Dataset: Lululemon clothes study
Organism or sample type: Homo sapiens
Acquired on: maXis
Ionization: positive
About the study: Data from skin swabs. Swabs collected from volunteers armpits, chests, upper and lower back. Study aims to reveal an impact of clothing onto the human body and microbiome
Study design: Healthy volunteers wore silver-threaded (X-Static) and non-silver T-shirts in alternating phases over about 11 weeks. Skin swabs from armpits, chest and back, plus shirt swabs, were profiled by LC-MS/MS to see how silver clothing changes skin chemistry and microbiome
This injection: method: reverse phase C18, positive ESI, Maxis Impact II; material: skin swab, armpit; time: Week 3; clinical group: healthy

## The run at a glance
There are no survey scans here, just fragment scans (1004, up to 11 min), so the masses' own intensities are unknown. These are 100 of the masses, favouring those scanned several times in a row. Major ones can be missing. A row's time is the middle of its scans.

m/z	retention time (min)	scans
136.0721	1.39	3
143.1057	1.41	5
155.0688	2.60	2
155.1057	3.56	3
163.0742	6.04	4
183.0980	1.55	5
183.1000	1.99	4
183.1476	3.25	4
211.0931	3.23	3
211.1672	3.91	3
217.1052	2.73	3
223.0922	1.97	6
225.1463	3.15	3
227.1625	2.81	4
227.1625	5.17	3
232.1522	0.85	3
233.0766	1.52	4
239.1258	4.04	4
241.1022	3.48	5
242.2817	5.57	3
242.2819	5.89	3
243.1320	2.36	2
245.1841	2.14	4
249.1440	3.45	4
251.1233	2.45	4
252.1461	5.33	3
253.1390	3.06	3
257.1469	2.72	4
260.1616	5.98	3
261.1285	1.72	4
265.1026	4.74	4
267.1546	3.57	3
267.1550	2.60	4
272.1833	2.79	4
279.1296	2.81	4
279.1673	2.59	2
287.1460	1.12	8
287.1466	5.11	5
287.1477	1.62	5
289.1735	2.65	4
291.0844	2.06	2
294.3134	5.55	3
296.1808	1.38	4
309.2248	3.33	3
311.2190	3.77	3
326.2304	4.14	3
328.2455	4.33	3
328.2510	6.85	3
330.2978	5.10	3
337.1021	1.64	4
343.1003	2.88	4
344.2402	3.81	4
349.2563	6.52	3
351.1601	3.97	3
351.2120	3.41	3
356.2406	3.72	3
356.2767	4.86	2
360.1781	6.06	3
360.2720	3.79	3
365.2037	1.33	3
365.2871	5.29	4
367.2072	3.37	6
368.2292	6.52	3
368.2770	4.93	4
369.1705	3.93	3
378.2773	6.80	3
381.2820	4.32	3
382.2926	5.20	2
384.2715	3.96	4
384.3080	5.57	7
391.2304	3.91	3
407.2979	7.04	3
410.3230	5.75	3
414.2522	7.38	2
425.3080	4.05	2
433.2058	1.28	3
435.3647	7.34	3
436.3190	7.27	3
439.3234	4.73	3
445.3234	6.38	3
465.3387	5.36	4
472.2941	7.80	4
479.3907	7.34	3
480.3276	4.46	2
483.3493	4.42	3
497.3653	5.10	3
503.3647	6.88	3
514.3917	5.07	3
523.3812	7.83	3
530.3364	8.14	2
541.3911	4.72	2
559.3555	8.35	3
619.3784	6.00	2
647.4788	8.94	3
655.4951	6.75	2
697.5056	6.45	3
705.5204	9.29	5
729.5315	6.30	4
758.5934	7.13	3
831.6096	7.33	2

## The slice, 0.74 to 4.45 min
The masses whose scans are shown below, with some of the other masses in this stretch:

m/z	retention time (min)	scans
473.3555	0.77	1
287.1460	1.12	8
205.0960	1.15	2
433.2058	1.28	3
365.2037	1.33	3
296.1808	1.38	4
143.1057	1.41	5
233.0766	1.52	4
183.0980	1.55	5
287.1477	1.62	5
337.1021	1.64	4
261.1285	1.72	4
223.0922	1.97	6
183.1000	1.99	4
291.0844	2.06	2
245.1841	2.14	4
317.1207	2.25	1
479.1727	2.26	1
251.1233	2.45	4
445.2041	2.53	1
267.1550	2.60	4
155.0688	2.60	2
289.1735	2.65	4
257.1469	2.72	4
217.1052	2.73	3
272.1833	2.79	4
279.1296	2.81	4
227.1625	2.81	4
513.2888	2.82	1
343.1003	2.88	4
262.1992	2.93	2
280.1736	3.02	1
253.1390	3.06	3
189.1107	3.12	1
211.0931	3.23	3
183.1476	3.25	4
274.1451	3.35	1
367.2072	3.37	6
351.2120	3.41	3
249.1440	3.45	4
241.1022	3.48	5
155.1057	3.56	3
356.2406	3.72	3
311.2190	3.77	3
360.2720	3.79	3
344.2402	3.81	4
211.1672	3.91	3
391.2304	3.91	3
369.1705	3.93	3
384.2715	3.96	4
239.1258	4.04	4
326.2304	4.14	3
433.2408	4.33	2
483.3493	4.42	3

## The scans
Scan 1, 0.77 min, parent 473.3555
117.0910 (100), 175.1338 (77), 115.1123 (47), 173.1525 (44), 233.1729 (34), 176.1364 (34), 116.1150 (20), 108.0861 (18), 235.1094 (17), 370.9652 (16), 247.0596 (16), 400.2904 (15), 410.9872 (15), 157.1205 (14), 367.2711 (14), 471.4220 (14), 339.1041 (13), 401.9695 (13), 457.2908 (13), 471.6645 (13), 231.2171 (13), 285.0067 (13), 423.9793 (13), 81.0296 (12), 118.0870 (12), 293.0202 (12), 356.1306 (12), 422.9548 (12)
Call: By mass alone: 118.0870 C5H12NO2+.

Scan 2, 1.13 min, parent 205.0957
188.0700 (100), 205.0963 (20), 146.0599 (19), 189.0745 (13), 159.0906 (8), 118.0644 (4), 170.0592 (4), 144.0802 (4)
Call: Putatively Tryptophan (C11H12N2O2, [M+H]+): NC(Cc1c[nH]c2ccccc12)C(=O)O The spectrum does not separate it from O=C(O)CNCc1c[nH]c2ccccc12.
Assigned peaks:
  205.0963: C11H13N2O2+ precursor
  188.0700: C11H10NO2+ (NH3 lost)
  170.0592: C11H8NO+ (H2O + NH3 lost)
  159.0906: C10H11N2+ (CH2O2 lost)
  146.0599: C9H8NO+ (C2H5NO lost)
  144.0802: C10H10N+ (CH3NO2 lost)
  118.0644: C8H8N+ (C3H5NO2 lost)

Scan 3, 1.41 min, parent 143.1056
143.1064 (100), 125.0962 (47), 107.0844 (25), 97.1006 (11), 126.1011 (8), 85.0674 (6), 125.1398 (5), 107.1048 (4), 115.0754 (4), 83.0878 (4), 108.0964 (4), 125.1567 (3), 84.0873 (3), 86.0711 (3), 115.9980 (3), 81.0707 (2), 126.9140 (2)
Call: Ion C8H15O2+, likely [M+H]+ of C8H14O2; structure open. Confidence 0.94. Likely class: Lactones.
Candidates for C8H14O2 [M+H]+, with the chance of each:
  CCCC1CCCC(=O)O1, p=24%
  gamma-Octanolactone, CCCCC1CCC(=O)O1, p=12%
  none of these, p=64%
Assigned peaks:
  143.1064: C8H15O2+ precursor
  125.0962: C8H13O+ (H2O lost)
  115.0754: C6H11O2+ (C2H4 lost)
  107.0844: C8H11+ (2 H2O lost)
  97.1006: C7H13+ (CH2O2 lost)
  81.0707: C6H9+ (C2H6O2 lost)

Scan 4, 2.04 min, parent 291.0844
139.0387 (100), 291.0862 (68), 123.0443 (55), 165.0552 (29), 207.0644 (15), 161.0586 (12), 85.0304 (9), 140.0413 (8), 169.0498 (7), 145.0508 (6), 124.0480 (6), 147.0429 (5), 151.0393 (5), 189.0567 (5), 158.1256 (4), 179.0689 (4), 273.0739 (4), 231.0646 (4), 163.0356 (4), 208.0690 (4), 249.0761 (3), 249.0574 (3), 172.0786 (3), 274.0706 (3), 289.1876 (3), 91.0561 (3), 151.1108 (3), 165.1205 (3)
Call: C15H14O6, [M+H]+: epicatechin or an isomer (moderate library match). c1(O)cc(O)cc2c1CC(O)C(c1ccc(O)c(O)c1)O2 The spectrum does not separate it from 3`,4,4`,5,7-Pentahydroxyflavan (Oc1cc(O)c2c(c1)OC(c1ccc(O)c(O)c1)CC2O).
Assigned peaks:
  291.0862: C15H15O6+ precursor
  273.0739: C15H13O5+ (H2O lost)
  249.0761: C13H13O5+ (C2H2O lost)
  207.0644: C11H11O4+ (C4H4O2 lost)
  189.0567: C11H9O3+
  179.0689: C10H11O3+
  169.0498: C8H9O4+
  165.0552: C9H9O3+
  161.0586: C10H9O2+
  151.0393: C8H7O3+
  147.0429: C9H7O2+
  139.0387: C7H7O3+
  123.0443: C7H7O2+

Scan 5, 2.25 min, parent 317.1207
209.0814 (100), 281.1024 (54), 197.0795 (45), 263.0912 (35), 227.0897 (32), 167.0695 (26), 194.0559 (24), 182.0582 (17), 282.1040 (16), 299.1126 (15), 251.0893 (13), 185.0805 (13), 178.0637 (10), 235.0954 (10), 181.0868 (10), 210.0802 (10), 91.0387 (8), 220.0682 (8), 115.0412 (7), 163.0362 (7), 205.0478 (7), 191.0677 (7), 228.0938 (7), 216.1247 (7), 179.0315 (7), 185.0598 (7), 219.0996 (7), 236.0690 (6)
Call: Ion formula C14H21O8+; adduct and structure open. May be an in-source fragment. Confidence 1.00.
Assigned peaks:
  299.1126: C14H19O7+ (H2O lost)
  281.1024: C14H17O6+ (2 H2O lost)
  263.0912: C14H15O5+ (3 H2O lost)
  251.0893: C13H15O5+
  235.0954: C13H15O4+
  227.0897: C11H15O5+ (C3H6O3 lost)
  219.0996: C13H15O3+
  209.0814: C11H13O4+
  205.0478: C11H9O4+
  197.0795: C10H13O4+
  185.0805: C9H13O4+
  185.0598: C12H9O2+
  181.0868: C10H13O3+
  167.0695: C9H11O3+
  91.0387: C3H7O3+

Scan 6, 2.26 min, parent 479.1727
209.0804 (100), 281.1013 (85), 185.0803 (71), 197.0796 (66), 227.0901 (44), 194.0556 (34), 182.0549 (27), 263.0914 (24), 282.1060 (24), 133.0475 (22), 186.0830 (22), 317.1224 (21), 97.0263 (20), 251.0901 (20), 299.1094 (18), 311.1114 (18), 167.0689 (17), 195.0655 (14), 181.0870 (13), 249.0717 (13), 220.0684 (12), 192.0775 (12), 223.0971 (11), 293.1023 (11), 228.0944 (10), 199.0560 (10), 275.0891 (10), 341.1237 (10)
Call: Tentative: Kelampayoside A (C20H30O13, [M+H]+), COc1cc(OC2OC(COC3OCC(O)(CO)C3O)C(O)C(O)C2O)cc(OC)c1OC, or a close isomer.
Assigned peaks:
  311.1114: C15H19O7+
  299.1094: C14H19O7+
  281.1013: C14H17O6+
  263.0914: C14H15O5+
  251.0901: C13H15O5+
  227.0901: C11H15O5+
  223.0971: C12H15O4+
  209.0804: C11H13O4+
  197.0796: C10H13O4+
  195.0655: C10H11O4+
  185.0803: C9H13O4+
  181.0870: C10H13O3+
  167.0689: C9H11O3+

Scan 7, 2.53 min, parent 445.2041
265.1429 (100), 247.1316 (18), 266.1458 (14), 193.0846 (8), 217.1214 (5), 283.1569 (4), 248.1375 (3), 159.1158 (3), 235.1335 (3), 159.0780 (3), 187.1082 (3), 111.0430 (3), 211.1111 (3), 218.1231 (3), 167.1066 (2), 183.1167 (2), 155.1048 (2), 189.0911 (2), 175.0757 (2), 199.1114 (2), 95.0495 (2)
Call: [M+H]+ of C21H32O10; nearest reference CC(C=CC1(O)C2(C)COC1(C)CC(OC1OC(CO)C(O)C(O)C1O)C2)=CC(=O)O, or a close isomer.
Assigned peaks:
  265.1429: C15H21O4+
  247.1316: C15H19O3+
  235.1335: C14H19O3+
  217.1214: C14H17O2+
  211.1111: C15H15O+
  199.1114: C14H15O+
  193.0846: C11H13O3+
  167.1066: C10H15O2+
  111.0430: C6H7O2+

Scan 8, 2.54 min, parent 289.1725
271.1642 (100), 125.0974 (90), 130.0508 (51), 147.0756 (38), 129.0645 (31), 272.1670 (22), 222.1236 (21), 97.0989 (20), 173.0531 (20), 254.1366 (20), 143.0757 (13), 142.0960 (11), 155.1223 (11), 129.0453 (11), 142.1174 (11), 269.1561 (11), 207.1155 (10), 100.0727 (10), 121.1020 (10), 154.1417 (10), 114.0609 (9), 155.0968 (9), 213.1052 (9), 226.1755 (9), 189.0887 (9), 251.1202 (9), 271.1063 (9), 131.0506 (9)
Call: Ion C13H25N2O5+, likely [M+H]+ of C13H24N2O5; structure open. Confidence 0.92. Likely class: Carboxylic acids and derivatives.
Candidates for C13H24N2O5 [M+H]+, with the chance of each:
  5-amino-2-(3-hydroxyoctanoylamino)-5-oxopentanoic acid, CCCCCC(O)CC(=O)NC(CCC(N)=O)C(=O)O (in silico), p=17%
  CCCCC(C)(O)CC(=O)NC(CCC(N)=O)C(=O)O, p=6%
  none of these, p=77%
Assigned peaks:
  271.1642: C13H23N2O4+ (H2O lost)
  254.1366: C13H20NO4+ (H2O + NH3 lost)
  189.0887: C7H13N2O4+
  147.0756: C5H11N2O3+
  131.0506: C9H7O+
  130.0508: C5H8NO3+
  129.0645: C5H9N2O2+
  129.0453: C8H5N2+
  125.0974: C8H13O+
  121.1020: C9H13+

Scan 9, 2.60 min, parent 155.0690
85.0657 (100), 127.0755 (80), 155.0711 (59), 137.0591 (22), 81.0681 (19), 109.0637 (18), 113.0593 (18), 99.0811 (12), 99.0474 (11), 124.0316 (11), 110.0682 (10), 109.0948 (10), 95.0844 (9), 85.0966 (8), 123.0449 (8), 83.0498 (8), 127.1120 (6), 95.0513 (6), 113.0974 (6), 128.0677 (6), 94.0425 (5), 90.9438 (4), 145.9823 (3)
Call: Ion formula C8H11O3+; adduct and structure open. Confidence 1.00.
Assigned peaks:
  155.0711: C8H11O3+ precursor
  137.0591: C8H9O2+ (H2O lost)
  127.0755: C7H11O2+ (CO lost)
  123.0449: C7H7O2+ (CH4O lost)
  113.0593: C6H9O2+ (C2H2O lost)
  109.0637: C7H9O+ (CH2O2 lost)
  99.0811: C6H11O+ (C2O2 lost)
  85.0657: C5H9O+ (C3H2O2 lost)
  83.0498: C5H7O+ (C3H4O2 lost)
  81.0681: C6H9+ (C2H2O3 lost)

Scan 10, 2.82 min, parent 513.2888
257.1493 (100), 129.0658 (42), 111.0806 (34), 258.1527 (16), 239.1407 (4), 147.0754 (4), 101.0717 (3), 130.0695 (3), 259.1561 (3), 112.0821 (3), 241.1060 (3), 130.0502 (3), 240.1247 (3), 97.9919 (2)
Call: Ion formula C24H41N4O8+; adduct and structure open. Confidence 0.94. Likely class: Carboxylic acids and derivatives.
Assigned peaks:
  257.1493: C12H21N2O4+
  129.0658: C5H9N2O2+
  111.0806: C7H11O+

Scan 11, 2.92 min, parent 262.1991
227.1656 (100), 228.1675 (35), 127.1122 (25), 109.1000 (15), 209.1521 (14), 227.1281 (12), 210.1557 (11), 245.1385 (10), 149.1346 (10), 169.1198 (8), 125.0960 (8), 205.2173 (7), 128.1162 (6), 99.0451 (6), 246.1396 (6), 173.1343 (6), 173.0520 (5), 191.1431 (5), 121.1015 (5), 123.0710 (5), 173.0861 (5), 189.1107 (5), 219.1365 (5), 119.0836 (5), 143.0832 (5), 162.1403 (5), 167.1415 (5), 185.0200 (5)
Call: Ion C13H28NO4+, likely [M+NH4]+ of C13H24O4; structure open. Confidence 0.94.
Assigned peaks:
  227.1656: C13H23O3+ (H2O + NH3 lost)
  209.1521: C13H21O2+ (2 H2O + NH3 lost)
  191.1431: C13H19O+
  189.1107: C9H17O4+ (C4H11N lost)
  173.1343: C13H17+
  167.1415: C11H19O+
  127.1122: C8H15O+
  125.0960: C8H13O+
  121.1015: C9H13+
  109.1000: C8H13+
  99.0451: C5H7O2+

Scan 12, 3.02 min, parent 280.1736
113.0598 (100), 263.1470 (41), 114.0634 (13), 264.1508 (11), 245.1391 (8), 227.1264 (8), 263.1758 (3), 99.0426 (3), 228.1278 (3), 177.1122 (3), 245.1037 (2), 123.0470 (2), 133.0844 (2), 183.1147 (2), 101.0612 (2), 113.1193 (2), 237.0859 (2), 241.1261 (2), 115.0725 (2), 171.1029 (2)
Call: Ion C12H26NO6+, likely [M+NH4]+ of C12H22O6; structure open. Confidence 0.96.
Candidates for C12H22O6 [M+NH4]+, with the chance of each:
  C=C(C)C(=O)OCCOCCOCCOCCO, p=15%
  CC=CC(=O)OCCOCCOCCOCCO, p=8%
  O=C(OCCOCCOCCOCCO)C1CC1 (in silico), p=5%
  CC(=O)CCCC(=O)OCCOCCOCCO (in silico), p=3%
  none of these, p=69%
Assigned peaks:
  263.1470: C12H23O6+ (NH3 lost)
  245.1391: C12H21O5+ (H2O + NH3 lost)
  227.1264: C12H19O4+ (2 H2O + NH3 lost)
  113.0598: C6H9O2+

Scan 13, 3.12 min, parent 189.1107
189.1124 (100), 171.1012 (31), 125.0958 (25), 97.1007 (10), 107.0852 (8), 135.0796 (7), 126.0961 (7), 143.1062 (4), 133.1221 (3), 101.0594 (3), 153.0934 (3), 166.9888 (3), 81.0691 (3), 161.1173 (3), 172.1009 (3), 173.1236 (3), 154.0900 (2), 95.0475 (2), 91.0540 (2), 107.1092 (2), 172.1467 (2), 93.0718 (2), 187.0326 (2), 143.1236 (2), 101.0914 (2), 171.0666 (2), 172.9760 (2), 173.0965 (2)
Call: Level 3: C9H16O4 | [M+H]+ | Azelaic acid or isomer | O=C(O)CCCCCCCC(=O)O.
Assigned peaks:
  189.1124: C9H17O4+ precursor
  171.1012: C9H15O3+ (H2O lost)
  143.1062: C8H15O2+ (CH2O2 lost)
  135.0796: C9H11O+ (3 H2O lost)
  125.0958: C8H13O+ (CH2O2 + H2O lost)
  107.0852: C8H11+
  97.1007: C7H13+ (C2H4O4 lost)
  93.0718: C7H9+
  91.0540: C7H7+

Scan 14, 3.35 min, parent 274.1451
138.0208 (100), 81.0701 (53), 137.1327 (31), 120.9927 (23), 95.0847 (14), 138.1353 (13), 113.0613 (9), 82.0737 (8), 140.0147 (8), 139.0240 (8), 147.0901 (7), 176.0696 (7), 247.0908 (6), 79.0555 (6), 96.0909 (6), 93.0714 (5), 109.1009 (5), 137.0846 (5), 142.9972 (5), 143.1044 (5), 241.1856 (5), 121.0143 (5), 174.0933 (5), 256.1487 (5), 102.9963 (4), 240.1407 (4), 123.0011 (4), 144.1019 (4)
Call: Ion C13H24NO3S+, likely [M+H]+ of C13H23NO3S; structure open. Confidence 0.93.
Candidates for C13H23NO3S [M+H]+, with the chance of each:
  CC1(C)C2CCC1(C)C(NC(=O)CS(C)(=O)=O)C2 (in silico), p=14%
  none of these, p=86%
Assigned peaks:
  144.1019: C7H14NO2+
  138.0208: C3H8NO3S+
  137.1327: C10H17+
  113.0613: C6H9O2+
  109.1009: C8H13+
  95.0847: C7H11+
  93.0714: C7H9+
  81.0701: C6H9+
  79.0555: C6H7+

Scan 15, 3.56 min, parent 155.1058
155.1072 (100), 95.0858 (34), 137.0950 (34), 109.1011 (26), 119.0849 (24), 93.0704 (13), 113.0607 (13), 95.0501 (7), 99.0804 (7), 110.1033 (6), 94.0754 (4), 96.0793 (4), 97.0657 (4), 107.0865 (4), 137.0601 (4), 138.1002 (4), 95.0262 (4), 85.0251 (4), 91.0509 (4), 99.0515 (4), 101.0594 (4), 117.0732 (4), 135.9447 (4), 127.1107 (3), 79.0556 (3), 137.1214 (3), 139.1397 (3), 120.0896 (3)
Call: Ion C9H15O2+, likely [M+H]+ of C9H14O2; structure open. Confidence 0.95. Likely class: Lactones.
Candidates for C9H14O2 [M+H]+, with the chance of each:
  Octahydrocoumarin, trans-(-)-, O=C1CCC2CCCCC2O1, p=33%
  5-pent-1-enyloxolan-2-one, CCCC=CC1CCC(=O)O1, p=18%
  5-(3-methylbut-1-enyl)oxolan-2-one, CC(C)C=CC1CCC(=O)O1, p=5%
  5-(2,2-dimethylcyclopropyl)oxolan-2-one, CC1(C)CC1C1CCC(=O)O1, p=3%
  none of these, p=41%
Assigned peaks:
  155.1072: C9H15O2+ precursor
  137.0950: C9H13O+ (H2O lost)
  127.1107: C8H15O+ (CO lost)
  119.0849: C9H11+ (2 H2O lost)
  113.0607: C6H9O2+ (C3H6 lost)
  109.1011: C8H13+ (CH2O2 lost)
  107.0865: C8H11+ (CH4O2 lost)
  101.0594: C5H9O2+ (C4H6 lost)
  99.0804: C6H11O+ (C3H4O lost)
  97.0657: C6H9O+ (C3H6O lost)
  95.0858: C7H11+ (C2H4O2 lost)
  95.0501: C6H7O+ (C3H8O lost)
  93.0704: C7H9+ (C2H6O2 lost)
  79.0556: C6H7+ (C3H8O2 lost)

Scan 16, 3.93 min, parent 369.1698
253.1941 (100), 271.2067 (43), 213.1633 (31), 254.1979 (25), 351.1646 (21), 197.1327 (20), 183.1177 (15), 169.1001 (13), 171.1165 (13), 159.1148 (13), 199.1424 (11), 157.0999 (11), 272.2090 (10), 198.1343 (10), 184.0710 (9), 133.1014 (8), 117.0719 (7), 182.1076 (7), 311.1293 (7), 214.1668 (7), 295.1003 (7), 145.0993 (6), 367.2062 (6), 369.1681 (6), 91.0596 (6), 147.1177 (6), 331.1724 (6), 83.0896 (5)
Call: Tentative: dehydroepiandrosterone sulfate (C19H28O5S, [M+H]+), CC12CCC3C(CC=C4CC(OS(=O)(=O)O)CCC43C)C1CCC2=O, or a close isomer.
Assigned peaks:
  351.1646: C19H27O4S+ (H2O lost)
  311.1293: C16H23O4S+ (C3H6O lost)
  295.1003: C15H19O4S+ (C4H10O lost)
  271.2067: C19H27O+ (H2O4S lost)
  213.1633: C16H21+
  197.1327: C15H17+
  183.1177: C14H15+
  171.1165: C13H15+
  169.1001: C13H13+
  157.0999: C12H13+
  147.1177: C11H15+
  133.1014: C10H13+
  117.0719: C6H13S+

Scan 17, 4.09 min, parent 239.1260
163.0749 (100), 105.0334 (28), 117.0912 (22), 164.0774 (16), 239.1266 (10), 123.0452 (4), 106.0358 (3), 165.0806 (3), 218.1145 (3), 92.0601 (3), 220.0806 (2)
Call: Ion C13H19O4+, likely [M+H]+ of C13H18O4; structure open. Confidence 0.97. Likely class: Benzene and substituted derivatives.
Assigned peaks:
  239.1266: C13H19O4+ precursor
  163.0749: C10H11O2+ (C3H8O2 lost)
  117.0912: C6H13O2+
  105.0334: C7H5O+

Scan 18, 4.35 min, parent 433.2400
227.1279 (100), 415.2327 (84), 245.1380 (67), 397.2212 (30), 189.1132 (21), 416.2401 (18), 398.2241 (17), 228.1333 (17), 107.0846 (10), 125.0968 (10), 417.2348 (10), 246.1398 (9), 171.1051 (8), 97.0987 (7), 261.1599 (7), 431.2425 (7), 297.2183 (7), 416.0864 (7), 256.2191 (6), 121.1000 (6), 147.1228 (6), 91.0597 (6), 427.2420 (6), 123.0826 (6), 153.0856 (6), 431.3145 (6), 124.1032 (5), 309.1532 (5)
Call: Ion formula probably C21H37O9+.
Assigned peaks:
  415.2327: C21H35O8+ (H2O lost)
  397.2212: C21H33O7+ (2 H2O lost)
  309.1532: C13H25O8+
  245.1380: C12H21O5+
  227.1279: C12H19O4+
  189.1132: C9H17O4+
  125.0968: C8H13O+
  121.1000: C9H13+
  107.0846: C8H11+

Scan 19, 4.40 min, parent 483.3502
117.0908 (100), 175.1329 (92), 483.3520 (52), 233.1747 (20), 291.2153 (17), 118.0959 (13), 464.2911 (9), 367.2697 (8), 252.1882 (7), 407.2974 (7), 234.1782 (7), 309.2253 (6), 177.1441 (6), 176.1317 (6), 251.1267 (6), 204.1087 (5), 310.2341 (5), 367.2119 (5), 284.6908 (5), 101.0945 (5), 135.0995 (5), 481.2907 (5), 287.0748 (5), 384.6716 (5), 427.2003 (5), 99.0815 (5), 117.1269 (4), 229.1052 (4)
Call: [M+H]+ of C24H50O9, probably PPG (8), CC(O)COC(C)COC(C)COC(C)COC(C)COC(C)COC(C)COC(C)CO. Confidence 0.82.
Candidates for C24H50O9 [M+H]+, with the chance of each:
  PPG (8), CC(O)COC(C)COC(C)COC(C)COC(C)COC(C)COC(C)COC(C)CO, p=82%
  none of these, p=18%
Assigned peaks:
  483.3520: C24H51O9+ precursor
  407.2974: C21H43O7+ (C3H8O2 lost)
  367.2697: C18H39O7+
  309.2253: C15H33O6+
  291.2153: C15H31O5+
  251.1267: C14H19O4+
  233.1747: C12H25O4+
  229.1052: C11H17O5+
  175.1329: C9H19O3+
  117.1269: C7H17O+
  117.0908: C6H13O2+
  101.0945: C6H13O+
  99.0815: C6H11O+

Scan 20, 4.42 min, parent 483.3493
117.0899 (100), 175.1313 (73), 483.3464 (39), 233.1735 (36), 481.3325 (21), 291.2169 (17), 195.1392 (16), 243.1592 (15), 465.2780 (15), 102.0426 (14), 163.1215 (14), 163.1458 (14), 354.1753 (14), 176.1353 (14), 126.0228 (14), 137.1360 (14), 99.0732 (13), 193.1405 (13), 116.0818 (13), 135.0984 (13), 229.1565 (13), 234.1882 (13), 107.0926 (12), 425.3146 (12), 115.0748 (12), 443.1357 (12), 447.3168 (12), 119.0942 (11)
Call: [M+H]+ of C24H50O9, probably PPG (8), CC(O)COC(C)COC(C)COC(C)COC(C)COC(C)COC(C)COC(C)CO.

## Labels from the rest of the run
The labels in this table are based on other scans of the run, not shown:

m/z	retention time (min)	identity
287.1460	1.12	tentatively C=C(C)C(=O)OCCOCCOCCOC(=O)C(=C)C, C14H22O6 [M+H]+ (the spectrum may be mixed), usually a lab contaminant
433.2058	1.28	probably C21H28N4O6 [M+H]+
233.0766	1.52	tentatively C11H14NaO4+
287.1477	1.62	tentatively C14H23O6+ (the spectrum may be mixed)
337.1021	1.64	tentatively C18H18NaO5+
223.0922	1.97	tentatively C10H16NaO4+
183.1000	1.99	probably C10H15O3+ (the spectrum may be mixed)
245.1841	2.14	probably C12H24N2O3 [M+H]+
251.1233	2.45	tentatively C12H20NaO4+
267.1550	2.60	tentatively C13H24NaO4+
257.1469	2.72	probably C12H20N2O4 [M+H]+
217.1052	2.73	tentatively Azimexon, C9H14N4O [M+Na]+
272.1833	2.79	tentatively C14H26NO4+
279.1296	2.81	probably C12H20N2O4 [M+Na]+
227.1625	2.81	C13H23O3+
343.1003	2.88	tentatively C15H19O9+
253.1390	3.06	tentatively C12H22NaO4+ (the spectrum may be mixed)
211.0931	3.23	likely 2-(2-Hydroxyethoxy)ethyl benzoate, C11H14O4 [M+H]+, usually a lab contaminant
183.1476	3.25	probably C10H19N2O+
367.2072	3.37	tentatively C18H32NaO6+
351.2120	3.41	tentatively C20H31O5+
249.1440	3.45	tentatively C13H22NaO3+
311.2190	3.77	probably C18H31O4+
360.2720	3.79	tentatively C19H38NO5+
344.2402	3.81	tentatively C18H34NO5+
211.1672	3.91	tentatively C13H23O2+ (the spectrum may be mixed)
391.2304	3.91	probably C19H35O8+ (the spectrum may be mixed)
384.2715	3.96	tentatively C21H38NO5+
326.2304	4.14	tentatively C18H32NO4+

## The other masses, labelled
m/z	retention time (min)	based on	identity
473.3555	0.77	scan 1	unknown
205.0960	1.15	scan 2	putatively Tryptophan or an isomer, C11H12N2O2 [M+H]+
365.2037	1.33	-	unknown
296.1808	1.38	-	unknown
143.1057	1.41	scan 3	probably C8H14O2 [M+H]+
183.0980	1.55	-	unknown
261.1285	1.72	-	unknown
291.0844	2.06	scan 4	tentatively epicatechin or an isomer, C15H14O6 [M+H]+
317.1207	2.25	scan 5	C14H21O8+
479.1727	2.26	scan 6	tentatively Kelampayoside A or an isomer, C20H30O13 [M+H]+
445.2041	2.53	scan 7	tentatively CC(C=CC1(O)C2(C)COC1(C)CC(OC1OC(CO)C(O)C(O)C1O)C2)=CC(=O)O or an isomer, C21H32O10 [M+H]+
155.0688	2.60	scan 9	C8H11O3+
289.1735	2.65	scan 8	probably C13H24N2O5 [M+H]+
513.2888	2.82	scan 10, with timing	probably [2M+H]+ of the molecule that gives 279.1296 (C12H20N2O4)
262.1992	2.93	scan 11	probably C13H24O4 [M+NH4]+
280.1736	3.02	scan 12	probably C12H22O6 [M+NH4]+
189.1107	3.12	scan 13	tentatively Azelaic acid or an isomer, C9H16O4 [M+H]+
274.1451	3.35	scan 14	probably C13H23NO3S [M+H]+
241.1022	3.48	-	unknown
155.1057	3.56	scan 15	probably C9H14O2 [M+H]+
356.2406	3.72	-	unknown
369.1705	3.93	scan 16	tentatively dehydroepiandrosterone sulfate or an isomer, C19H28O5S [M+H]+
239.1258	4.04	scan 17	probably C13H18O4 [M+H]+
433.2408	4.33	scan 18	tentatively C21H37O9+
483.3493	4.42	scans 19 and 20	likely PPG (8), C24H50O9 [M+H]+, usually a lab contaminant

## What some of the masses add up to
- At 2.81 min, 2 masses probably come from one molecule, C12H20N2O4: 279.1296 [M+Na]+ and 513.2888 [2M+H]+.